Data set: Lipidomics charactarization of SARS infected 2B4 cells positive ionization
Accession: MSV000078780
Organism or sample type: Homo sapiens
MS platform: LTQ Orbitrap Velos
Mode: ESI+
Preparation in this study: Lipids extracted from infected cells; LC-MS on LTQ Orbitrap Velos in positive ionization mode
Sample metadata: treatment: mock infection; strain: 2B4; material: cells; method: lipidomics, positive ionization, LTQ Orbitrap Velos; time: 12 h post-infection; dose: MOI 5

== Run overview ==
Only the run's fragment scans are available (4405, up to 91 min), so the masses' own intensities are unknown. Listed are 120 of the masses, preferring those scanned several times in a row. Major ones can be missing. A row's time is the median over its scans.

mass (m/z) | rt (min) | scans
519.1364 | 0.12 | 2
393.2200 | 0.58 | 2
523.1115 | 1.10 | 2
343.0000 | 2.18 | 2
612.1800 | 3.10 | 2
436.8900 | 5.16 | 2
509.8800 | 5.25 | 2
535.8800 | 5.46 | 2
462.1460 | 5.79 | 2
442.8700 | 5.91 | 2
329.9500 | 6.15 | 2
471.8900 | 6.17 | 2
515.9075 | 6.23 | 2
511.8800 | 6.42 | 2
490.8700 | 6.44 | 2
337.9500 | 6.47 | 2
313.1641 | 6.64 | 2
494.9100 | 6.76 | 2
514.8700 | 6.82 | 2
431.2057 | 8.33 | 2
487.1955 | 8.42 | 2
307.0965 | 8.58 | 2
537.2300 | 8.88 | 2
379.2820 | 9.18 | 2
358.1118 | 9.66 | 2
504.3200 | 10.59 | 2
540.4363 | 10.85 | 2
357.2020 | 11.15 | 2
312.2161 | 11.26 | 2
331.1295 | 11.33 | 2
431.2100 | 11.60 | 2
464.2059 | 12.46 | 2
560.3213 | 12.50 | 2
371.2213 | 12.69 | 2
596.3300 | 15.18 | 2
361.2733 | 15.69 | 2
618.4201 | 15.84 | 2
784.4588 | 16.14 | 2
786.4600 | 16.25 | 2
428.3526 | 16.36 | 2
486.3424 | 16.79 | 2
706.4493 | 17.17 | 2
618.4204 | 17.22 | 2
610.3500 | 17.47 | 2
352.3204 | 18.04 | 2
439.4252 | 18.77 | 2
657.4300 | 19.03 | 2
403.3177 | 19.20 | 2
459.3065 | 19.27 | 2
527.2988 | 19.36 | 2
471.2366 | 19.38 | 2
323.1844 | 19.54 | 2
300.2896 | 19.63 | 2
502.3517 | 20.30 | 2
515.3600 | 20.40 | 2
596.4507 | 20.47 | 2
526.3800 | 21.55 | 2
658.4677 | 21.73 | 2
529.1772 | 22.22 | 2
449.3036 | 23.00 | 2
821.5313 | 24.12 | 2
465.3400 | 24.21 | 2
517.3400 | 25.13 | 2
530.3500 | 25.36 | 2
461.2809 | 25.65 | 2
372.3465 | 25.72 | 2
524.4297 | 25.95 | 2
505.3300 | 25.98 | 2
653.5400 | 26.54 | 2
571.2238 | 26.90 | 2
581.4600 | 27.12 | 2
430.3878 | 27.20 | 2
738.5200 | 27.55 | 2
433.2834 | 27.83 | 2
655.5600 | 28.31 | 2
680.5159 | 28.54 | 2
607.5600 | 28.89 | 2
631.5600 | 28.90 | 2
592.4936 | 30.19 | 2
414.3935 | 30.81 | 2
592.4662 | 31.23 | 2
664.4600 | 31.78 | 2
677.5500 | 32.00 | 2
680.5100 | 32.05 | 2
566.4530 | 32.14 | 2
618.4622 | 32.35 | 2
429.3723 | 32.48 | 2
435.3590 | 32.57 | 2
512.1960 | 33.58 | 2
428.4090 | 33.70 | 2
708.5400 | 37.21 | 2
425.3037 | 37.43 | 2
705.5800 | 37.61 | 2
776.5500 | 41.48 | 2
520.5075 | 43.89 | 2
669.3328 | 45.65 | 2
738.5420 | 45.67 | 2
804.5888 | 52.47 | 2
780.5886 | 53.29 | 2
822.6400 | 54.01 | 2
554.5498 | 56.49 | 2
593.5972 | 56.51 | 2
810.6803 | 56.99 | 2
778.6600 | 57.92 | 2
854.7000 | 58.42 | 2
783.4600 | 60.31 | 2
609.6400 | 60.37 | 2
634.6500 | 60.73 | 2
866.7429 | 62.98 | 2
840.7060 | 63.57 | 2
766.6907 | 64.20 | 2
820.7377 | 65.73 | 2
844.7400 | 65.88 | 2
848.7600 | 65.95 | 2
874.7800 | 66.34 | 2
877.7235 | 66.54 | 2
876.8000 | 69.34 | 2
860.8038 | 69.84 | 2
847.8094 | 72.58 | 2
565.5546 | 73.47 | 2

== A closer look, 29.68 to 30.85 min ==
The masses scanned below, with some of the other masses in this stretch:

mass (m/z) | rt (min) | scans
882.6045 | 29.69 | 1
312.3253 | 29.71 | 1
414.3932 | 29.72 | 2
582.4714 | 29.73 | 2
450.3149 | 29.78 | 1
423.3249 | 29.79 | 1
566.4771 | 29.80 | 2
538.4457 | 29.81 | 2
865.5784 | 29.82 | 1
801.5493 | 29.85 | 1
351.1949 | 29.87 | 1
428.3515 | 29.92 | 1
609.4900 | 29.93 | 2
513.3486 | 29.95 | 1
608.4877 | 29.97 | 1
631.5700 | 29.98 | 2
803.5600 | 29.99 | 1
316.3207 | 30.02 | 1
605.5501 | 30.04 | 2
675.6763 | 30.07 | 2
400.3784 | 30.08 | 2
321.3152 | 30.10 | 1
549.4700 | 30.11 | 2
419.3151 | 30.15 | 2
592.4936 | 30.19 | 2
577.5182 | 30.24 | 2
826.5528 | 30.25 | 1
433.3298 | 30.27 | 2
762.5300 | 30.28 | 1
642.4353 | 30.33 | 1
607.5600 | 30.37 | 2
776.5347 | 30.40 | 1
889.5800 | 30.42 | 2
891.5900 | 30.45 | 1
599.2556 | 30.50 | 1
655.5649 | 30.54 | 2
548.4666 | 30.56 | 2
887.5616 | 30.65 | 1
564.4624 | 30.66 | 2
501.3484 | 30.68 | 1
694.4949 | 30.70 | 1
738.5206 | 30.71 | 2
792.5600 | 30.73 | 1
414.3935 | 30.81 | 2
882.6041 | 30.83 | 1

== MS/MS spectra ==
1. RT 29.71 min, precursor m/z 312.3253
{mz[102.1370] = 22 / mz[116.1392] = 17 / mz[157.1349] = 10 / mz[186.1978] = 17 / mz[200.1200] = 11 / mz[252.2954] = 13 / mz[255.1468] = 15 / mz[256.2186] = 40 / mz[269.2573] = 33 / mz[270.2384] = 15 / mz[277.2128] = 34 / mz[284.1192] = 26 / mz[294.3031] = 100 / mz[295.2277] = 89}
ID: No formula scored well. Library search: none.

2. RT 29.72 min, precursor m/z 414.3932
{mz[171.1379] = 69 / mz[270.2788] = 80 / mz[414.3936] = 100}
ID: The ion is C25H52NO3+. (p = 0.97). Likely class: Fatty Acyls.
Peaks: 414.3936 = C25H52NO3+ precursor; 270.2788 = C17H36NO+; 171.1379 = C10H19O2+

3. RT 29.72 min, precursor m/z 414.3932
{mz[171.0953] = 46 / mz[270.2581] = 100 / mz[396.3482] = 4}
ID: Tentative composition C25H52NO3+. A better scan would help confirm this. Some main peaks are unassigned, so the spectrum may be mixed.

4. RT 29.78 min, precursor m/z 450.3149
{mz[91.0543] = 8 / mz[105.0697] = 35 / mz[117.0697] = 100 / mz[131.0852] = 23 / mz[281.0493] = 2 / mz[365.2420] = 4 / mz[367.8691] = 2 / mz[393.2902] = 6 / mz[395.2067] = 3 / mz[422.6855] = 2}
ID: Tentative formulas, best first: C33H40N+, score 0.69. Under C33H40N+: assigned product ions: 131.0852 C10H11+, 117.0697 C9H9+, 105.0697 C8H9+, 91.0543 C7H7+. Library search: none.

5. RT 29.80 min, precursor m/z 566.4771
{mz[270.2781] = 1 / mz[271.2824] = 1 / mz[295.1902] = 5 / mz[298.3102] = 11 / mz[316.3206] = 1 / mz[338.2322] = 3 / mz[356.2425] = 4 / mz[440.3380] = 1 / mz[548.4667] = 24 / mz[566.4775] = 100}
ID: Tentative composition C34H64NO5+. A better scan would help confirm this. (p = 0.78).
Peaks: 566.4775 = C34H64NO5+ precursor; 548.4667 = C34H62NO4+; 356.2425 = C19H34NO5+; 338.2322 = C19H32NO4+; 316.3206 = C19H42NO2+; 298.3102 = C19H40NO+; 295.1902 = C17H27O4+

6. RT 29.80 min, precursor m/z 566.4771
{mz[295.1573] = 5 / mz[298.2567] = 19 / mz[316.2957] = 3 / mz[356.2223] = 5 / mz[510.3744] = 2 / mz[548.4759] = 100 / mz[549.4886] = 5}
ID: Tentative composition C34H64NO5+. A better scan would help confirm this. Some main peaks are unassigned, so the spectrum may be mixed.

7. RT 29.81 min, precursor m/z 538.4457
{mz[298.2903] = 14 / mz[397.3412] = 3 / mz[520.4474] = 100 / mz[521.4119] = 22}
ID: Tentative composition C32H60NO5+. A better scan would help confirm this. Some main peaks are unassigned, so the spectrum may be mixed.

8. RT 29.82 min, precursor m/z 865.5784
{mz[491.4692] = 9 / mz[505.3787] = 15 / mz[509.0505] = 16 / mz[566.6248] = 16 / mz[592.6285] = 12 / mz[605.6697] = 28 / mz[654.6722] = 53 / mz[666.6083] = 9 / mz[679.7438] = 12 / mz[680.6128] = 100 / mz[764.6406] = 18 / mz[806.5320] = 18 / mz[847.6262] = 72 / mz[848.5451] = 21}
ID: Tentative composition C45H86O13P+. This ion alone may not settle the call.

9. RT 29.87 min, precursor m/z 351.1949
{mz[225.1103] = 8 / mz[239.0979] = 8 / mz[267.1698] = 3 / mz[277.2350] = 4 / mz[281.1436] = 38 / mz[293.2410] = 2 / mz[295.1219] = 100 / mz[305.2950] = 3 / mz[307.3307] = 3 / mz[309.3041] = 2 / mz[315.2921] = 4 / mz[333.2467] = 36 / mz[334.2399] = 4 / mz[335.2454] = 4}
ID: The ion is C23H27O3+. A better scan would help confirm this. Some main peaks are unassigned, so the spectrum may be mixed.

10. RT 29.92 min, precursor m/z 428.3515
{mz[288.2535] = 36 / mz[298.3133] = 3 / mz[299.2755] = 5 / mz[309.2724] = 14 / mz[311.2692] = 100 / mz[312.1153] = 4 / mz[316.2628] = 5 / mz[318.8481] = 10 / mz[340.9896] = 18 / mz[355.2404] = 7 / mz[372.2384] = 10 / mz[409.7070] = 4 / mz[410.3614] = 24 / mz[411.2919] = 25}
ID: Tentative composition C28H46NO2+. A better scan would help confirm this. Some main peaks are unassigned, so the spectrum may be mixed.

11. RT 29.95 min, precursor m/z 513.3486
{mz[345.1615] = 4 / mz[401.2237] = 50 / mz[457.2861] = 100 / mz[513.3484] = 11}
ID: Tentative composition C32H50O3P+. (p = 0.72).
Peaks: 513.3484 = C32H50O3P+ precursor; 457.2861 = C28H42O3P+; 401.2237 = C24H34O3P+
Chance of each structure for C32H49O3P [M+H]+: 0.12 CC(C)COp1oc2c(C(C)(C)C)cc(C(C)(C)C)cc2c2cc(C(C)(C)C)cc(C(C)(C)C)c2o1; 0.08 CCCCOp1oc2c(C(C)(C)C)cc(C(C)(C)C)cc2c2cc(C(C)(C)C)cc(C(C)(C)C)c2o1 (in silico); 0.04 CC(C)COp1oc2c(CC(C)C)cc(CC(C)C)cc2c2cc(CC(C)C)cc(CC(C)C)c2o1; 0.76 not listed

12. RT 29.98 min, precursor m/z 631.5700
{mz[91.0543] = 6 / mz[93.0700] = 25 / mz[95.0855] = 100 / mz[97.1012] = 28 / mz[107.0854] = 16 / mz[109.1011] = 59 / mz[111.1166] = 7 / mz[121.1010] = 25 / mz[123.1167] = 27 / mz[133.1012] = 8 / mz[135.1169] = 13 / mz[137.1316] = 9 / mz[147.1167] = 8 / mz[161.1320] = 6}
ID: Fragments with one fitting formula: 161.1320 C12H17+, 147.1167 C11H15+, 135.1169 C10H15+, 133.1012 C10H13+, 123.1167 C9H15+, 121.1010 C9H13+, 111.1166 C8H15+, 109.1011 C8H13+, 107.0854 C8H11+, 97.1012 C7H13+, 95.0855 C7H11+, 93.0700 C7H9+, 91.0543 C7H7+. No formula scored well. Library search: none.

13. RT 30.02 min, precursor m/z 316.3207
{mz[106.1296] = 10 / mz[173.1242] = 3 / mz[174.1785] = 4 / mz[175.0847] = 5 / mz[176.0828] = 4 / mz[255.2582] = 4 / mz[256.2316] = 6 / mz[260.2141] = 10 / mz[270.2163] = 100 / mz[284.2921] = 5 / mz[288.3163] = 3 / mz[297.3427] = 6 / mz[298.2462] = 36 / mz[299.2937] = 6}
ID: Tentative composition C19H42NO2+. Some main peaks are unassigned, so the spectrum may be mixed.

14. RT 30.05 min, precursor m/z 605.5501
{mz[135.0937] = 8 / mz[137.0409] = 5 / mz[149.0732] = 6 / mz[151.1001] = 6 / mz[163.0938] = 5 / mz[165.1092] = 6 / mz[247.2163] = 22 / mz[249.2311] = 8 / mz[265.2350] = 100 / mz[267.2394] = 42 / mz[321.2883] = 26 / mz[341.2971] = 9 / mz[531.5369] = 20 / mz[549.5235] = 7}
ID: The ion is C39H73O4+. A better scan would help confirm this. Some main peaks are unassigned, so the spectrum may be mixed.

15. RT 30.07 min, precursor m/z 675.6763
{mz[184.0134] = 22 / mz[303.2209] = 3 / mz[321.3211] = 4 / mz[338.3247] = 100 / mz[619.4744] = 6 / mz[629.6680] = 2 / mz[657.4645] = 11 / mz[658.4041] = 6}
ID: Tentative composition C44H87N2O2+. A better scan would help confirm this. Some main peaks are unassigned, so the spectrum may be mixed.

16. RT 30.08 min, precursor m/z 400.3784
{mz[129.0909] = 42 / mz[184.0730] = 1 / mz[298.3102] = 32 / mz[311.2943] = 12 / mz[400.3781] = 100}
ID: Tentative composition C24H50NO3+. (p = 0.74).
Peaks: 400.3781 = C24H50NO3+ precursor; 311.2943 = C20H39O2+; 298.3102 = C19H40NO+; 129.0909 = C7H13O2+

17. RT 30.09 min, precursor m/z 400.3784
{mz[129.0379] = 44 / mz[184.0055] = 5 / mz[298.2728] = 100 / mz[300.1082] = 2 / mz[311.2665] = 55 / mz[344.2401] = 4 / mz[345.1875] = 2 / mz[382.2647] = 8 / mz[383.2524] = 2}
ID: The ion is C24H50NO3+. (p = 0.92).
Peaks: 298.2728 = C18H36NO2+

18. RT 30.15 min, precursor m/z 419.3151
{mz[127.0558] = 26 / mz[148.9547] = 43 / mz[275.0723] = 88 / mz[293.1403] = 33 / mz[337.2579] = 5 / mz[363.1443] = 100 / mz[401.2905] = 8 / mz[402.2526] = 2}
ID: The ion is C26H43O4+. A better scan would help confirm this. Some main peaks are unassigned, so the spectrum may be mixed.

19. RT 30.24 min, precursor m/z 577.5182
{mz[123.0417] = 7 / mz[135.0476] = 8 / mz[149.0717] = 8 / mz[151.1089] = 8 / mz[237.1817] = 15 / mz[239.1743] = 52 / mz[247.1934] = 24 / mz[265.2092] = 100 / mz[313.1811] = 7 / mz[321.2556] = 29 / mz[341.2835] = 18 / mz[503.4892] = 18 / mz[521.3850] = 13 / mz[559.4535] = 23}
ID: The ion is C37H69O4+. A better scan would help confirm this. Some main peaks are unassigned, so the spectrum may be mixed.

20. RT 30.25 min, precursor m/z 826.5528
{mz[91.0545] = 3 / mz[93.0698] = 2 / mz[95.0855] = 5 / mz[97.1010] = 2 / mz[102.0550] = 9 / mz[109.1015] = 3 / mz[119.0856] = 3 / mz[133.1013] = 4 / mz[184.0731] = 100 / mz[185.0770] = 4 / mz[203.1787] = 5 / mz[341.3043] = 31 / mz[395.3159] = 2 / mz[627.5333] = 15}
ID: Fragments with one fitting formula: 102.0550 C4H8NO2+, 95.0855 C7H11+. No formula scored well. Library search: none.

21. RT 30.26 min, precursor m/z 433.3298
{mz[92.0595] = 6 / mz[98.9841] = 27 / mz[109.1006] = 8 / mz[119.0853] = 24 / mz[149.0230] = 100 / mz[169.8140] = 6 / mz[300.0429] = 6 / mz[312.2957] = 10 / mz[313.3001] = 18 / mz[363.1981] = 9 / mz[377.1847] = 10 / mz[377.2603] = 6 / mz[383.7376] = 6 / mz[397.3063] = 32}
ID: Tentative composition C27H45O4+. A better scan would help confirm this. (p = 0.75).
Peaks: 149.0230 = C8H5O3+; 119.0853 = C9H11+; 109.1006 = C8H13+

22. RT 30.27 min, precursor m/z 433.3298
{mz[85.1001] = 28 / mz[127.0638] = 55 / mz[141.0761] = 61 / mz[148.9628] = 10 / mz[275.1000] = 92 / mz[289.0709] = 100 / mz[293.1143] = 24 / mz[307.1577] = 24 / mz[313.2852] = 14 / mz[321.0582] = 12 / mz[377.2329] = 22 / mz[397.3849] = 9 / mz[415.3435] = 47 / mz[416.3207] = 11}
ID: Tentative composition C27H45O4+. A better scan would help confirm this. Some main peaks are unassigned, so the spectrum may be mixed.

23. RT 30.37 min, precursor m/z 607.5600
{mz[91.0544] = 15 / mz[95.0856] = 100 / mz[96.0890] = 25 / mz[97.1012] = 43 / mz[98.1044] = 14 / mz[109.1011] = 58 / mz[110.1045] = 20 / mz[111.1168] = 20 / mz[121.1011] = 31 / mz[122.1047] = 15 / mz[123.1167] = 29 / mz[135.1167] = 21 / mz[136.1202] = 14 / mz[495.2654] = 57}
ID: Fragments with one fitting formula: 135.1167 C10H15+, 123.1167 C9H15+, 121.1011 C9H13+, 111.1168 C8H15+, 109.1011 C8H13+, 97.1012 C7H13+, 95.0856 C7H11+, 91.0544 C7H7+. No formula scored well. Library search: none.

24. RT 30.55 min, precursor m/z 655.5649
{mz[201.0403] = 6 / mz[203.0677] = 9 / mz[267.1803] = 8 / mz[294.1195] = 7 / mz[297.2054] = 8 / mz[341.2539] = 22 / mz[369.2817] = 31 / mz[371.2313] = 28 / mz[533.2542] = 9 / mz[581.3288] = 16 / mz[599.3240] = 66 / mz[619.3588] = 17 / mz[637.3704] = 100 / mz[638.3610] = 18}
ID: The ion is C43H75O4+. A better scan would help confirm this. Some main peaks are unassigned, so the spectrum may be mixed.

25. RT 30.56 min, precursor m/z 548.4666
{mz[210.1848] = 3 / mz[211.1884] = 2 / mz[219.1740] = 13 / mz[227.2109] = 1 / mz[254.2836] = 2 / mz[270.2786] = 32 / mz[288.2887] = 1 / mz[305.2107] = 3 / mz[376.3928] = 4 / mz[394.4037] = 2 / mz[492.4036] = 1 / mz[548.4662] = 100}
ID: Tentative composition C34H62NO4+. A better scan would help confirm this. (p = 0.71).
Peaks: 548.4662 = C34H62NO4+ precursor; 394.4037 = C26H52NO+; 376.3928 = C26H50N+; 305.2107 = C19H29O3+; 270.2786 = C17H36NO+; 254.2836 = C17H36N+; 219.1740 = C15H23O+; 210.1848 = C13H24NO+

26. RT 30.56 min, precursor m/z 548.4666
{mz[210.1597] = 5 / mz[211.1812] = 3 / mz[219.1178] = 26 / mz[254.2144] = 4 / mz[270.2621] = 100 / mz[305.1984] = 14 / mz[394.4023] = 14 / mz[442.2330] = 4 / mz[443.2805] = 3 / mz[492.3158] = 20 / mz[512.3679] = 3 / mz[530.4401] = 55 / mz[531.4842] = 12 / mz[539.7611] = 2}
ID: Tentative composition C34H62NO4+. A better scan would help confirm this. Some main peaks are unassigned, so the spectrum may be mixed.

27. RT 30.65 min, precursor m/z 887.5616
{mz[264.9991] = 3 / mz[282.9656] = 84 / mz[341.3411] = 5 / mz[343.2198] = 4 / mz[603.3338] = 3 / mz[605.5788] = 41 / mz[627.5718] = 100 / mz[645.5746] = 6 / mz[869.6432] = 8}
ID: Likely the lipid PI 38:4 (C47H83O13P, [M+H]+). A better scan would help confirm this. (p = 0.75).
Peaks: 627.5718 = C42H75O3+; 341.3411 = C22H45O2+

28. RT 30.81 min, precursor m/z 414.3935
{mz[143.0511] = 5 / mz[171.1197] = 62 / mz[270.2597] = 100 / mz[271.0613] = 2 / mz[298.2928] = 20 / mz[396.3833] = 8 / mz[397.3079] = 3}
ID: The ion is C25H52NO3+. A better scan would help confirm this. Some main peaks are unassigned, so the spectrum may be mixed.

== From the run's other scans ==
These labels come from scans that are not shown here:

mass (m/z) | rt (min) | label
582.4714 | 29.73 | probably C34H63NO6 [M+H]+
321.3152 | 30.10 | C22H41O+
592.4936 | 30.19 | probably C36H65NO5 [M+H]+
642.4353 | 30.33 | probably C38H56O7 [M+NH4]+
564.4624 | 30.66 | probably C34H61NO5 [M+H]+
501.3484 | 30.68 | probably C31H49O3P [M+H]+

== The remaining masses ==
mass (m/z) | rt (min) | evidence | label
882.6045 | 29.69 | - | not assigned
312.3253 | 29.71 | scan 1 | not assigned
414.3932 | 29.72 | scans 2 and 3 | C25H52NO3+
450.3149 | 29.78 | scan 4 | not assigned
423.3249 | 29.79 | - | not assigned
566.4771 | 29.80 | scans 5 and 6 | tentatively C34H64NO5+
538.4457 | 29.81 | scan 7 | tentatively C32H60NO5+ (the spectrum may be mixed)
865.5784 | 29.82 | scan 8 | tentatively C45H86O13P+
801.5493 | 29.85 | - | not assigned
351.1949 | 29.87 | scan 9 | probably C23H27O3+ (the spectrum may be mixed)
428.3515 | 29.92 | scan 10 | tentatively C28H46NO2+ (the spectrum may be mixed)
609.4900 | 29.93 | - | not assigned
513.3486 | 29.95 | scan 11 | tentatively C32H50O3P+
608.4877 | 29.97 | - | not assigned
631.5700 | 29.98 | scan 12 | not assigned
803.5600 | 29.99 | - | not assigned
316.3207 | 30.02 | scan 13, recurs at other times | tentatively C19H42NO2+ (the spectrum may be mixed) (perhaps background, or a peak's tail)
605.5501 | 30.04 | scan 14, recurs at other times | probably C39H73O4+ (the spectrum may be mixed) (perhaps background, or a peak's tail)
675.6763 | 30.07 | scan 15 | tentatively C44H87N2O2+ (the spectrum may be mixed)
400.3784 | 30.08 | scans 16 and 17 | tentatively C24H50NO3+
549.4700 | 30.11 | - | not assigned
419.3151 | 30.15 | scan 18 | probably C26H43O4+ (the spectrum may be mixed)
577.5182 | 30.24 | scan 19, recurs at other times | probably C37H69O4+ (the spectrum may be mixed) (perhaps background, or a peak's tail)
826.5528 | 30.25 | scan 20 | not assigned
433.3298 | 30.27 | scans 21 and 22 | tentatively C27H45O4+
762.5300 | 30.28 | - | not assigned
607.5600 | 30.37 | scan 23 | not assigned
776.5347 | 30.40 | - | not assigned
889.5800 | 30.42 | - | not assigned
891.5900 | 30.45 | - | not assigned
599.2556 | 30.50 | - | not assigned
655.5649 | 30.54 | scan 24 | probably C43H75O4+ (the spectrum may be mixed)
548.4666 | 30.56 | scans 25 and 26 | tentatively C34H62NO4+
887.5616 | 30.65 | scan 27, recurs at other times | likely PI 38:4, C47H83O13P [M+H]+ (perhaps background, or a peak's tail)
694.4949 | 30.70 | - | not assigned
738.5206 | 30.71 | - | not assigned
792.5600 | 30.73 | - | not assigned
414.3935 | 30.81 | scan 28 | probably C25H52NO3+ (the spectrum may be mixed)
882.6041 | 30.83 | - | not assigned